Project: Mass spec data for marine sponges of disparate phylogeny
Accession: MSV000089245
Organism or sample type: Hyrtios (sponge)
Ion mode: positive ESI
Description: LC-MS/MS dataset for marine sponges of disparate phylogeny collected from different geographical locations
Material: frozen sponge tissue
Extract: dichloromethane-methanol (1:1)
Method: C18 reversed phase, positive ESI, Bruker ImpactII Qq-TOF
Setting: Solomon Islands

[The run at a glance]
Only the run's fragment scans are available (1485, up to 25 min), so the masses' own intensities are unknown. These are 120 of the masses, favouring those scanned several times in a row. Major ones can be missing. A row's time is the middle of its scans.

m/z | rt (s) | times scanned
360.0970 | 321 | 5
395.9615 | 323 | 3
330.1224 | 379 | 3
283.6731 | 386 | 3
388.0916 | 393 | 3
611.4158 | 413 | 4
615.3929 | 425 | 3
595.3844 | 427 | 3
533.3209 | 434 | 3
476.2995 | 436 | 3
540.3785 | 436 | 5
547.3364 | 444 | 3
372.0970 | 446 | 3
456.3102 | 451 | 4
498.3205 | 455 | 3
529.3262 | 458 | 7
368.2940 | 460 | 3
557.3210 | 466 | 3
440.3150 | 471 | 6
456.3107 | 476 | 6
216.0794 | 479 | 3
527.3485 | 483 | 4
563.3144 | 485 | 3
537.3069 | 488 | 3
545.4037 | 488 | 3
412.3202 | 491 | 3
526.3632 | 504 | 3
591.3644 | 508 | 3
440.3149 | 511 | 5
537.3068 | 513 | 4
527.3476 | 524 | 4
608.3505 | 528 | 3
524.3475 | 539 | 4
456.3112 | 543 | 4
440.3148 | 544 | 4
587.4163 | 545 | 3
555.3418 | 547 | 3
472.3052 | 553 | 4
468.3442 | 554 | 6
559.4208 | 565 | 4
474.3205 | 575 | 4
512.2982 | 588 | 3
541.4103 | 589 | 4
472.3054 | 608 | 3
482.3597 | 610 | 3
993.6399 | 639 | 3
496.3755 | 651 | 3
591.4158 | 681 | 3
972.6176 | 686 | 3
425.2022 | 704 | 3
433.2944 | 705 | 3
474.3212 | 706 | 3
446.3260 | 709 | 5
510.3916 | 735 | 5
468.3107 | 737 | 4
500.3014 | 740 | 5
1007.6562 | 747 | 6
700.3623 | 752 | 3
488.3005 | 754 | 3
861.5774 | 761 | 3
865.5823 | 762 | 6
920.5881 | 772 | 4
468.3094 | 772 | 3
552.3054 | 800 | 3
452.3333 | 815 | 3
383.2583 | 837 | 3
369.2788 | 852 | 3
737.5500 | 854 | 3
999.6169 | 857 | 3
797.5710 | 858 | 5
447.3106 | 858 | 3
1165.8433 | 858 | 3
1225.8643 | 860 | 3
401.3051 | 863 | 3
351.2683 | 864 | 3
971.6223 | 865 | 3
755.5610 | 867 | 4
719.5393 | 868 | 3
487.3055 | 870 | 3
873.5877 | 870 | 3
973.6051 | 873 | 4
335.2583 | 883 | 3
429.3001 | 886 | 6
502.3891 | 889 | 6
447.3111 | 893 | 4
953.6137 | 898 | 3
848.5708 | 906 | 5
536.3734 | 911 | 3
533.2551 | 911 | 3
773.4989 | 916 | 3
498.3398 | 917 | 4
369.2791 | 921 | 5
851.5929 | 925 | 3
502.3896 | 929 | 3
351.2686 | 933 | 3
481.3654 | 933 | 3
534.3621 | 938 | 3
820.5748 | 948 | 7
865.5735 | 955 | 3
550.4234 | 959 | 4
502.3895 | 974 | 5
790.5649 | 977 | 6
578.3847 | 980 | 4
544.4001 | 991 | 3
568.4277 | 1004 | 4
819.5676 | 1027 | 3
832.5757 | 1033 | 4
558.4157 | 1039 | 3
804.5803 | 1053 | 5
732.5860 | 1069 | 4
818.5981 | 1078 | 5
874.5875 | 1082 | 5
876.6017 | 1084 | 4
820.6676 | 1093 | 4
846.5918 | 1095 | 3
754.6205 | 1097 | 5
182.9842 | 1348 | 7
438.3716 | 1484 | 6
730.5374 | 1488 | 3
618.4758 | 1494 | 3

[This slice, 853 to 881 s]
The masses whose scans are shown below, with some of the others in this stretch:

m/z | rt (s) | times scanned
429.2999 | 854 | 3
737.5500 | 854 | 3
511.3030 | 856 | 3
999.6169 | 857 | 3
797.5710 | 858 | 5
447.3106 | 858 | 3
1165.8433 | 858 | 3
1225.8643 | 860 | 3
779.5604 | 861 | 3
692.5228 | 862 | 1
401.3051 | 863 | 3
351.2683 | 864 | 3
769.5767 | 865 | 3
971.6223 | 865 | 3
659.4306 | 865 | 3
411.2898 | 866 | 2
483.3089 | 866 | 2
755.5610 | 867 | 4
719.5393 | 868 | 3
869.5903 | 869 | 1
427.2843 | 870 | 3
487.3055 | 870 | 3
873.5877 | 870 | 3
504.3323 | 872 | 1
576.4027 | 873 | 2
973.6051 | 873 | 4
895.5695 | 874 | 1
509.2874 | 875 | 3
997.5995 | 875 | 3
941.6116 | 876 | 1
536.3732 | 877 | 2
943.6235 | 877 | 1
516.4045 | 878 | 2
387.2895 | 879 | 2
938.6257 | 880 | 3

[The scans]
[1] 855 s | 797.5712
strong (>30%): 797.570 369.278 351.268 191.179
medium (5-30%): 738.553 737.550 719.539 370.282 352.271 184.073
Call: Precursor loses C2H4O2 to 737.550.

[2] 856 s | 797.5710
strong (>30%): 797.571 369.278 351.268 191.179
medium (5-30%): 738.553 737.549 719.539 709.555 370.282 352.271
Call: Precursor loses C2H4O2 to 737.549.

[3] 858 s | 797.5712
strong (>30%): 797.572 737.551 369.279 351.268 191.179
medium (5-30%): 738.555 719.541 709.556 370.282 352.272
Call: Precursor loses C2H4O2 to 737.551.

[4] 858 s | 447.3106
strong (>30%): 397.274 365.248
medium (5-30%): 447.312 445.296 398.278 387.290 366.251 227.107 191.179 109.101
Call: C27H43O5+; most likely C27H42O5 as [M+H]+. No structure assigned. Confidence 0.95.
Peaks:
- m/z 109.101 C8H13+
- m/z 227.107 C15H15O2+
- m/z 365.248 C25H33O2+
- m/z 387.290 C25H39O3+
- m/z 397.274 C26H37O3+
- m/z 447.312 C27H43O5+ precursor

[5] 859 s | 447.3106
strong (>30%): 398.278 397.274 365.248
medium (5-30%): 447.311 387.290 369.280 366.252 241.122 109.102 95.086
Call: C27H43O5+; most likely C27H42O5 as [M+H]+. No structure assigned. Confidence 0.94.
Peaks:
- m/z 95.086 C7H11+
- m/z 109.102 C8H13+
- m/z 241.122 C16H17O2+
- m/z 365.248 C25H33O2+
- m/z 369.280 C25H37O2+
- m/z 387.290 C25H39O3+
- m/z 397.274 C26H37O3+
- m/z 447.311 C27H43O5+ precursor

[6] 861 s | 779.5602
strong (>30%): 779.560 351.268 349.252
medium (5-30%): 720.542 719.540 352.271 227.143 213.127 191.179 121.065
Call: Precursor loses C2H4O2 to 719.540.

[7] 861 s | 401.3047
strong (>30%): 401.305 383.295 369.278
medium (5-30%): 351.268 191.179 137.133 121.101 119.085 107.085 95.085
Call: The ion is C26H41O3+. Confidence 1.00.
Peaks:
- m/z 95.085 C7H11+
- m/z 107.085 C8H11+
- m/z 119.085 C9H11+
- m/z 121.101 C9H13+
- m/z 137.133 C10H17+
- m/z 351.268 C25H35O+
- m/z 369.278 C25H37O2+
- m/z 383.295 C26H39O2+
- m/z 401.305 C26H41O3+ precursor

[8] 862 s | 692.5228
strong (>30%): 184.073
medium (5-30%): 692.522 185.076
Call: C37H75NO8P+; most likely C37H74NO8P as [M+H]+. No structure assigned. Confidence 0.99. Likely class: Glycerophospholipids.
Peaks:
- m/z 184.073 C5H15NO4P+
- m/z 692.522 C37H75NO8P+ precursor

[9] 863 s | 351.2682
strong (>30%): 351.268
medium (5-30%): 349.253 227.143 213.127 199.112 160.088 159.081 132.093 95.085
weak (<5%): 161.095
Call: Best ion formula, uncertain: C25H35O+. Confidence 0.78.
Peaks:
- m/z 95.085 C7H11+
- m/z 159.081 C11H11O+
- m/z 161.095 C11H13O+
- m/z 199.112 C14H15O+
- m/z 213.127 C15H17O+
- m/z 227.143 C16H19O+
- m/z 351.268 C25H35O+ precursor
Possible structures for C25H36O2 [M+H-H2O]+ (probability):
- CC1(C)CCCC2(C)C1CCC1(C)C2CC(O)C2(C)c3cocc3C=CC12, p=12%
- CC1(C)CCCC2(C)C1CCC1(C)C2CC(O)C2(C)c3occc3C=CC12 (in silico), p=3%
- other, p=85%

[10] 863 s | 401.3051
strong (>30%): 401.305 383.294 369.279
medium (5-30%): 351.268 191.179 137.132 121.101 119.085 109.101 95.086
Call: The ion is C26H41O3+. Confidence 1.00.
Peaks:
- m/z 95.086 C7H11+
- m/z 109.101 C8H13+
- m/z 119.085 C9H11+
- m/z 121.101 C9H13+
- m/z 137.132 C10H17+
- m/z 351.268 C25H35O+
- m/z 369.279 C25H37O2+
- m/z 383.294 C26H39O2+
- m/z 401.305 C26H41O3+ precursor

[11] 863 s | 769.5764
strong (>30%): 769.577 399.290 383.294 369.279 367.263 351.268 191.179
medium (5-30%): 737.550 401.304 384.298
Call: Precursor loses CH4O to 737.550.

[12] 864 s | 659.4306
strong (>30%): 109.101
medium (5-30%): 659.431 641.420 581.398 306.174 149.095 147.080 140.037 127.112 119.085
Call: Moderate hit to Fucoxanthin, CC(=O)OC1CC(C)(C)C(=C=CC(C)=CC=CC(C)=CC=CC=C(C)C=CC=C(C)C(=O)CC23OC2(C)CC(O)CC3(C)C)C(C)(O)C1; C42H58O6 as [M+H]+. The formula is firmer than the structure. Compound class: Prenol lipids.
Peaks:
- m/z 109.101 C8H13+
- m/z 119.085 C9H11+
- m/z 127.112 C8H15O+
- m/z 147.080 C10H11O+
- m/z 149.095 C10H13O+
- m/z 659.431 C42H59O6+ precursor

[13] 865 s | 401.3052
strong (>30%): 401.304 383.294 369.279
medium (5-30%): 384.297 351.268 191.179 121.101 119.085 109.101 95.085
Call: The ion is C26H41O3+. Confidence 1.00.
Peaks:
- m/z 95.085 C7H11+
- m/z 109.101 C8H13+
- m/z 119.085 C9H11+
- m/z 121.101 C9H13+
- m/z 351.268 C25H35O+
- m/z 369.279 C25H37O2+
- m/z 383.294 C26H39O2+
- m/z 401.304 C26H41O3+ precursor

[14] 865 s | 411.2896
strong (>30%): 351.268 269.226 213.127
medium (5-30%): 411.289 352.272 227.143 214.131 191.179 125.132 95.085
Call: The ion is C27H39O3+. Confidence 0.99.
Peaks:
- m/z 95.085 C7H11+
- m/z 125.132 C9H17+
- m/z 213.127 C15H17O+
- m/z 227.143 C16H19O+
- m/z 269.226 C20H29+
- m/z 351.268 C25H35O+
- m/z 411.289 C27H39O3+ precursor

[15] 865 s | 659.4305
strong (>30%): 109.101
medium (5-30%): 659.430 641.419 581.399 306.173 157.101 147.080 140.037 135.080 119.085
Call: [M+H]+ of C42H58O6. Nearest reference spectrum Fucoxanthin, CC(=O)OC1CC(C)(C)C(=C=CC(C)=CC=CC(C)=CC=CC=C(C)C=CC=C(C)C(=O)CC23OC2(C)CC(O)CC3(C)C)C(C)(O)C1; the fit is partial, so an isomer is as likely. Class: Prenol lipids.
Peaks:
- m/z 109.101 C8H13+
- m/z 119.085 C9H11+
- m/z 135.080 C9H11O+
- m/z 147.080 C10H11O+
- m/z 157.101 C12H13+
- m/z 659.430 C42H59O6+ precursor

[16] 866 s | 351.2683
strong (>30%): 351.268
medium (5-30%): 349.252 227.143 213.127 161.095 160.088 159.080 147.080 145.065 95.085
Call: Best ion formula, uncertain: C25H35O+. Confidence 0.78.
Peaks:
- m/z 95.085 C7H11+
- m/z 145.065 C10H9O+
- m/z 147.080 C10H11O+
- m/z 159.080 C11H11O+
- m/z 161.095 C11H13O+
- m/z 213.127 C15H17O+
- m/z 227.143 C16H19O+
- m/z 351.268 C25H35O+ precursor

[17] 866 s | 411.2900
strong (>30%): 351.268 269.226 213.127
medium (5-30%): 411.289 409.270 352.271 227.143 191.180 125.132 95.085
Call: The ion is C27H39O3+. Confidence 0.99.
Peaks:
- m/z 95.085 C7H11+
- m/z 125.132 C9H17+
- m/z 213.127 C15H17O+
- m/z 227.143 C16H19O+
- m/z 269.226 C20H29+
- m/z 351.268 C25H35O+
- m/z 411.289 C27H39O3+ precursor

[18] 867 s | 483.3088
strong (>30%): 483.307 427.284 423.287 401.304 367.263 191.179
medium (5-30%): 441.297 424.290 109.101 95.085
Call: Best ion formula, uncertain: C28H44NaO5+. This ion alone may not settle the call. Confidence 0.56.
Peaks:
- m/z 95.085 C7H11+
- m/z 109.101 C8H13+
- m/z 423.287 C26H40NaO3+
- m/z 441.297 C26H42NaO4+
- m/z 483.307 C28H44NaO5+ precursor

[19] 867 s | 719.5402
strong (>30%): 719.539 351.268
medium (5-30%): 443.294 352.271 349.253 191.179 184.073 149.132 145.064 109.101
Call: By mass alone: 149.132 C11H17+, 109.101 C8H13+.

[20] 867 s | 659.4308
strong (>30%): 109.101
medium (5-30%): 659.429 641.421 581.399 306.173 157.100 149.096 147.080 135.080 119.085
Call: Tentative: Fucoxanthin (C42H58O6, [M+H]+), CC(=O)OC1CC(C)(C)C(=C=CC(C)=CC=CC(C)=CC=CC=C(C)C=CC=C(C)C(=O)CC23OC2(C)CC(O)CC3(C)C)C(C)(O)C1, or a close isomer. Compound class: Prenol lipids.
Peaks:
- m/z 109.101 C8H13+
- m/z 119.085 C9H11+
- m/z 135.080 C9H11O+
- m/z 147.080 C10H11O+
- m/z 149.096 C10H13O+
- m/z 157.100 C12H13+
- m/z 659.429 C42H59O6+ precursor

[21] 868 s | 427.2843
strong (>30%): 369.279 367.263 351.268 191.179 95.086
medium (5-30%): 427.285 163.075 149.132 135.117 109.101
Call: The ion is C27H39O4+. Confidence 0.99.
Peaks:
- m/z 95.086 C7H11+
- m/z 109.101 C8H13+
- m/z 135.117 C10H15+
- m/z 149.132 C11H17+
- m/z 163.075 C10H11O2+
- m/z 351.268 C25H35O+
- m/z 367.263 C25H35O2+
- m/z 369.279 C25H37O2+
- m/z 427.285 C27H39O4+ precursor

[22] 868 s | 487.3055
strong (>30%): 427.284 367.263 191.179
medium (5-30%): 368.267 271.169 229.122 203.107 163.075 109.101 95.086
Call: Level 3: related to the [M+H-H2O]+ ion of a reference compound, COC(=O)C1OC=C2C(OC(C)=O)CC3C4(C)CCC5C(C)(C)CCCC5(C)C4CC(O)C3(C)C21, with +O (+15.9949 Da). Ion formula C29H43O6+. Most simply an extra oxygen (hydroxylated or oxidized form), position undetermined. The formula is firmer than the structure.
Peaks:
- m/z 95.086 C7H11+
- m/z 109.101 C8H13+
- m/z 163.075 C10H11O2+
- m/z 203.107 C13H15O2+
- m/z 229.122 C15H17O2+
- m/z 271.169 C18H23O2+
- m/z 367.263 C25H35O2+
- m/z 427.284 C27H39O4+

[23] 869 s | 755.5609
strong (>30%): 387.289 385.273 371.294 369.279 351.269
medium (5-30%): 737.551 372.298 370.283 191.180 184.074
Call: Precursor loses H2O to 737.551.

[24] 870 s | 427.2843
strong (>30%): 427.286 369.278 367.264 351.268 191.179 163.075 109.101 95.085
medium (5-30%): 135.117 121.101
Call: The ion is C27H39O4+. Confidence 0.99.
Peaks:
- m/z 95.085 C7H11+
- m/z 109.101 C8H13+
- m/z 121.101 C9H13+
- m/z 135.117 C10H15+
- m/z 163.075 C10H11O2+
- m/z 351.268 C25H35O+
- m/z 367.264 C25H35O2+
- m/z 369.278 C25H37O2+
- m/z 427.286 C27H39O4+ precursor

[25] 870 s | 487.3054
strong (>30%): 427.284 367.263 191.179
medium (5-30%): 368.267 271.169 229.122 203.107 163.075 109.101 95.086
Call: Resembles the [M+H-H2O]+ spectrum of a known compound (COC(=O)C1OC=C2C(OC(C)=O)CC3C4(C)CCC5C(C)(C)CCCC5(C)C4CC(O)C3(C)C21, m/z 471.3105); the precursor differs by +O. Ion formula C29H43O6+. Likely change: an extra oxygen (hydroxylated or oxidized form). The formula is firmer than the structure.
Peaks:
- m/z 95.086 C7H11+
- m/z 109.101 C8H13+
- m/z 163.075 C10H11O2+
- m/z 203.107 C13H15O2+
- m/z 229.122 C15H17O2+
- m/z 271.169 C18H23O2+
- m/z 367.263 C25H35O2+
- m/z 427.284 C27H39O4+

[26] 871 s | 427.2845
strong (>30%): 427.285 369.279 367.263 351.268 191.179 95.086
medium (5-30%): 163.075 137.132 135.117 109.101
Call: The ion is C27H39O4+. Confidence 0.99.
Peaks:
- m/z 95.086 C7H11+
- m/z 109.101 C8H13+
- m/z 135.117 C10H15+
- m/z 137.132 C10H17+
- m/z 163.075 C10H11O2+
- m/z 351.268 C25H35O+
- m/z 367.263 C25H35O2+
- m/z 369.279 C25H37O2+
- m/z 427.285 C27H39O4+ precursor

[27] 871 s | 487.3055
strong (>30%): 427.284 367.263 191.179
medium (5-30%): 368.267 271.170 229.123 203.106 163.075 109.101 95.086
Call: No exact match. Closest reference: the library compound, COC(=O)C1OC=C2C(OC(C)=O)CC3C4(C)CCC5C(C)(C)CCCC5(C)C4CC(O)C3(C)C21 ([M+H-H2O]+ 471.3105), shifted by +15.9949 (+O). That gives C29H43O6+. Suggests an extra oxygen (hydroxylated or oxidized form). The link is tentative.
Peaks:
- m/z 95.086 C7H11+
- m/z 109.101 C8H13+
- m/z 163.075 C10H11O2+
- m/z 203.106 C13H15O2+
- m/z 229.123 C15H17O2+
- m/z 271.170 C18H23O2+
- m/z 367.263 C25H35O2+
- m/z 427.284 C27H39O4+

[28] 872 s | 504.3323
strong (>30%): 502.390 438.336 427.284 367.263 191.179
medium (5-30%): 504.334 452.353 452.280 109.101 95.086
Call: The ion is C29H46NO6+. Confidence 1.00.
Peaks:
- m/z 95.086 C7H11+
- m/z 109.101 C8H13+
- m/z 367.263 C25H35O2+
- m/z 427.284 C27H39O4+
- m/z 452.280 C28H38NO4+
- m/z 504.334 C29H46NO6+ precursor

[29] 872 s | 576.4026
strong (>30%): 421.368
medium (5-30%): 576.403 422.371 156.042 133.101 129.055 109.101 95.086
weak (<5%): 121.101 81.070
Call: Best ion formula, uncertain: C30H59NO7P+. Confidence 0.61.
Peaks:
- m/z 81.070 C6H9+
- m/z 95.086 C7H11+
- m/z 109.101 C8H13+
- m/z 121.101 C9H13+
- m/z 129.055 C6H9O3+
- m/z 133.101 C10H13+
- m/z 156.042 C3H11NO4P+
- m/z 421.368 C27H49O3+
- m/z 576.403 C30H59NO7P+ precursor

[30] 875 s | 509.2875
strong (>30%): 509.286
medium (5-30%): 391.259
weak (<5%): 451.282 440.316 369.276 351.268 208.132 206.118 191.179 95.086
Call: C29H42NaO6+; most likely C29H42O6 as [M+Na]+. No structure assigned. Confidence 0.98.
Peaks:
- m/z 95.086 C7H11+
- m/z 391.259 C25H36NaO2+
- m/z 509.286 C29H42NaO6+ precursor

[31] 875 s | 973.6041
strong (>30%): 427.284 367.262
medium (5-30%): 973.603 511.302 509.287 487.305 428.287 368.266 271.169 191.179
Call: Comes out with scan 30, and the two masses fit one molecule, C29H42O6, as [M+Na]+ there and [2M+H]+ here. The ion is then C58H85O12+.
Peaks:
- m/z 271.169 C18H23O2+
- m/z 367.262 C25H35O2+
- m/z 427.284 C27H39O4+
- m/z 487.305 C29H43O6+
- m/z 973.603 C58H85O12+ precursor

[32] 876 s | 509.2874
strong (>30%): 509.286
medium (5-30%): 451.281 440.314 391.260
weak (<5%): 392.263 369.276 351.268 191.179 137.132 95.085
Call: C29H42NaO6+; most likely C29H42O6 as [M+Na]+. No structure assigned. Confidence 0.96.
Peaks:
- m/z 95.085 C7H11+
- m/z 137.132 C10H17+
- m/z 509.286 C29H42NaO6+ precursor

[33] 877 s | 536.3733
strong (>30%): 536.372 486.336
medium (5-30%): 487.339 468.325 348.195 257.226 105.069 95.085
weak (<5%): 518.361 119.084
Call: C34H50NO4+; most likely C34H49NO4 as [M+H]+. No structure assigned. Confidence 0.94.
Peaks:
- m/z 95.085 C7H11+
- m/z 105.069 C8H9+
- m/z 119.084 C9H11+
- m/z 257.226 C19H29+
- m/z 348.195 C23H26NO2+
- m/z 468.325 C33H42NO+
- m/z 486.336 C33H44NO2+
- m/z 518.361 C34H48NO3+
- m/z 536.372 C34H50NO4+ precursor

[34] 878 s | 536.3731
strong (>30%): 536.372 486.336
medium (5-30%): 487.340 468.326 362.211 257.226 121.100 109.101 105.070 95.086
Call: C34H50NO4+; most likely C34H49NO4 as [M+H]+. No structure assigned. Confidence 0.94.
Peaks:
- m/z 95.086 C7H11+
- m/z 105.070 C8H9+
- m/z 109.101 C8H13+
- m/z 121.100 C9H13+
- m/z 257.226 C19H29+
- m/z 362.211 C24H28NO2+
- m/z 468.326 C33H42NO+
- m/z 486.336 C33H44NO2+
- m/z 536.372 C34H50NO4+ precursor

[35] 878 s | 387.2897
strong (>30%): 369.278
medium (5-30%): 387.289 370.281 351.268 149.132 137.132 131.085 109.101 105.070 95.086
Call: C25H39O3+; most likely C25H38O3 as [M+H]+. No structure assigned. Confidence 0.84.
Peaks:
- m/z 95.086 C7H11+
- m/z 105.070 C8H9+
- m/z 109.101 C8H13+
- m/z 131.085 C10H11+
- m/z 137.132 C10H17+
- m/z 149.132 C11H17+
- m/z 351.268 C25H35O+
- m/z 369.278 C25H37O2+
- m/z 387.289 C25H39O3+ precursor
Possible structures for C25H38O3 [M+H]+ (probability):
- CC1(C)CCCC2(C)C1CCC1(C)C3CC(O)C4=CC(=O)OC4C3(C)CCC21, p=8%
- CC1(C)CCCC2(C)C1CCC1(C)C2CC(O)C2(C)C3=C(CCC12)COC3=O, p=4%
- other, p=88%

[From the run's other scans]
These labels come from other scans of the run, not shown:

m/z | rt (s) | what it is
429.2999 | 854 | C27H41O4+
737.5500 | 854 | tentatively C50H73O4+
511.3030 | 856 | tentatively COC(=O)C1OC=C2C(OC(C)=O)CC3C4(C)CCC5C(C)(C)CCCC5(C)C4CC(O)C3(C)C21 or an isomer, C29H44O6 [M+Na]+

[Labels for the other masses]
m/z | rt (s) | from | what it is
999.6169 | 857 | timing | probably [2M+Na]+ of the molecule that gives 511.3030 (C29H44O6)
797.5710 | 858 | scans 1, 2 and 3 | not assigned
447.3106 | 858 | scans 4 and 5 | probably C27H42O5 [M+H]+
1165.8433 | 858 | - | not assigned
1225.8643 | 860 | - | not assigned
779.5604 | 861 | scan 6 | not assigned
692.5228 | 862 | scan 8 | probably C37H74NO8P [M+H]+
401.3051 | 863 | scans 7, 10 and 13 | C26H41O3+
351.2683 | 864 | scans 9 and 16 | tentatively C25H35O+
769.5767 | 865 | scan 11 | not assigned
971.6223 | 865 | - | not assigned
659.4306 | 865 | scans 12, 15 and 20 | tentatively Fucoxanthin or an isomer, C42H58O6 [M+H]+
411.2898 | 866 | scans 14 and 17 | C27H39O3+
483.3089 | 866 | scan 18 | tentatively C28H44NaO5+
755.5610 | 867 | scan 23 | not assigned
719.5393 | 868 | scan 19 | not assigned
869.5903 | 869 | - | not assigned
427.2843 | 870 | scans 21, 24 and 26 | C27H39O4+
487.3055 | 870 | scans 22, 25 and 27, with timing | probably [M+H]+ of the molecule that gives 509.2874 (C29H42O6)
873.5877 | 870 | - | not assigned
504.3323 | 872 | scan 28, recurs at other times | C29H46NO6+ (perhaps background, or a peak's tail)
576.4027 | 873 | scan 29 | tentatively C30H59NO7P+
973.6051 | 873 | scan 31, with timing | probably [2M+H]+ of the molecule that gives 509.2874 (C29H42O6)
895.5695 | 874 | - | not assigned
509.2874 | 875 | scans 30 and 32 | probably C29H42O6 [M+Na]+
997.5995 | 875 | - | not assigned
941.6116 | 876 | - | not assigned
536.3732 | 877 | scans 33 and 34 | probably C34H49NO4 [M+H]+
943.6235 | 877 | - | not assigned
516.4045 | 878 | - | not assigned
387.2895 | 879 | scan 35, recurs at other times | probably C25H38O3 [M+H]+ (perhaps background, or a peak's tail)
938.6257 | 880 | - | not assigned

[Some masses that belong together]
- At 856 s, 2 masses probably come from one molecule, tentatively COC(=O)C1OC=C2C(OC(C)=O)CC3C4(C)CCC5C(C)(C)CCCC5(C)C4CC(O)C3(C)C21 or an isomer (C29H44O6): 511.3030 [M+Na]+ and 999.6169 [2M+Na]+.
- At 875 s, 3 masses probably come from one molecule, C29H42O6: 509.2874 [M+Na]+, 487.3055 [M+H]+ and 973.6051 [2M+H]+.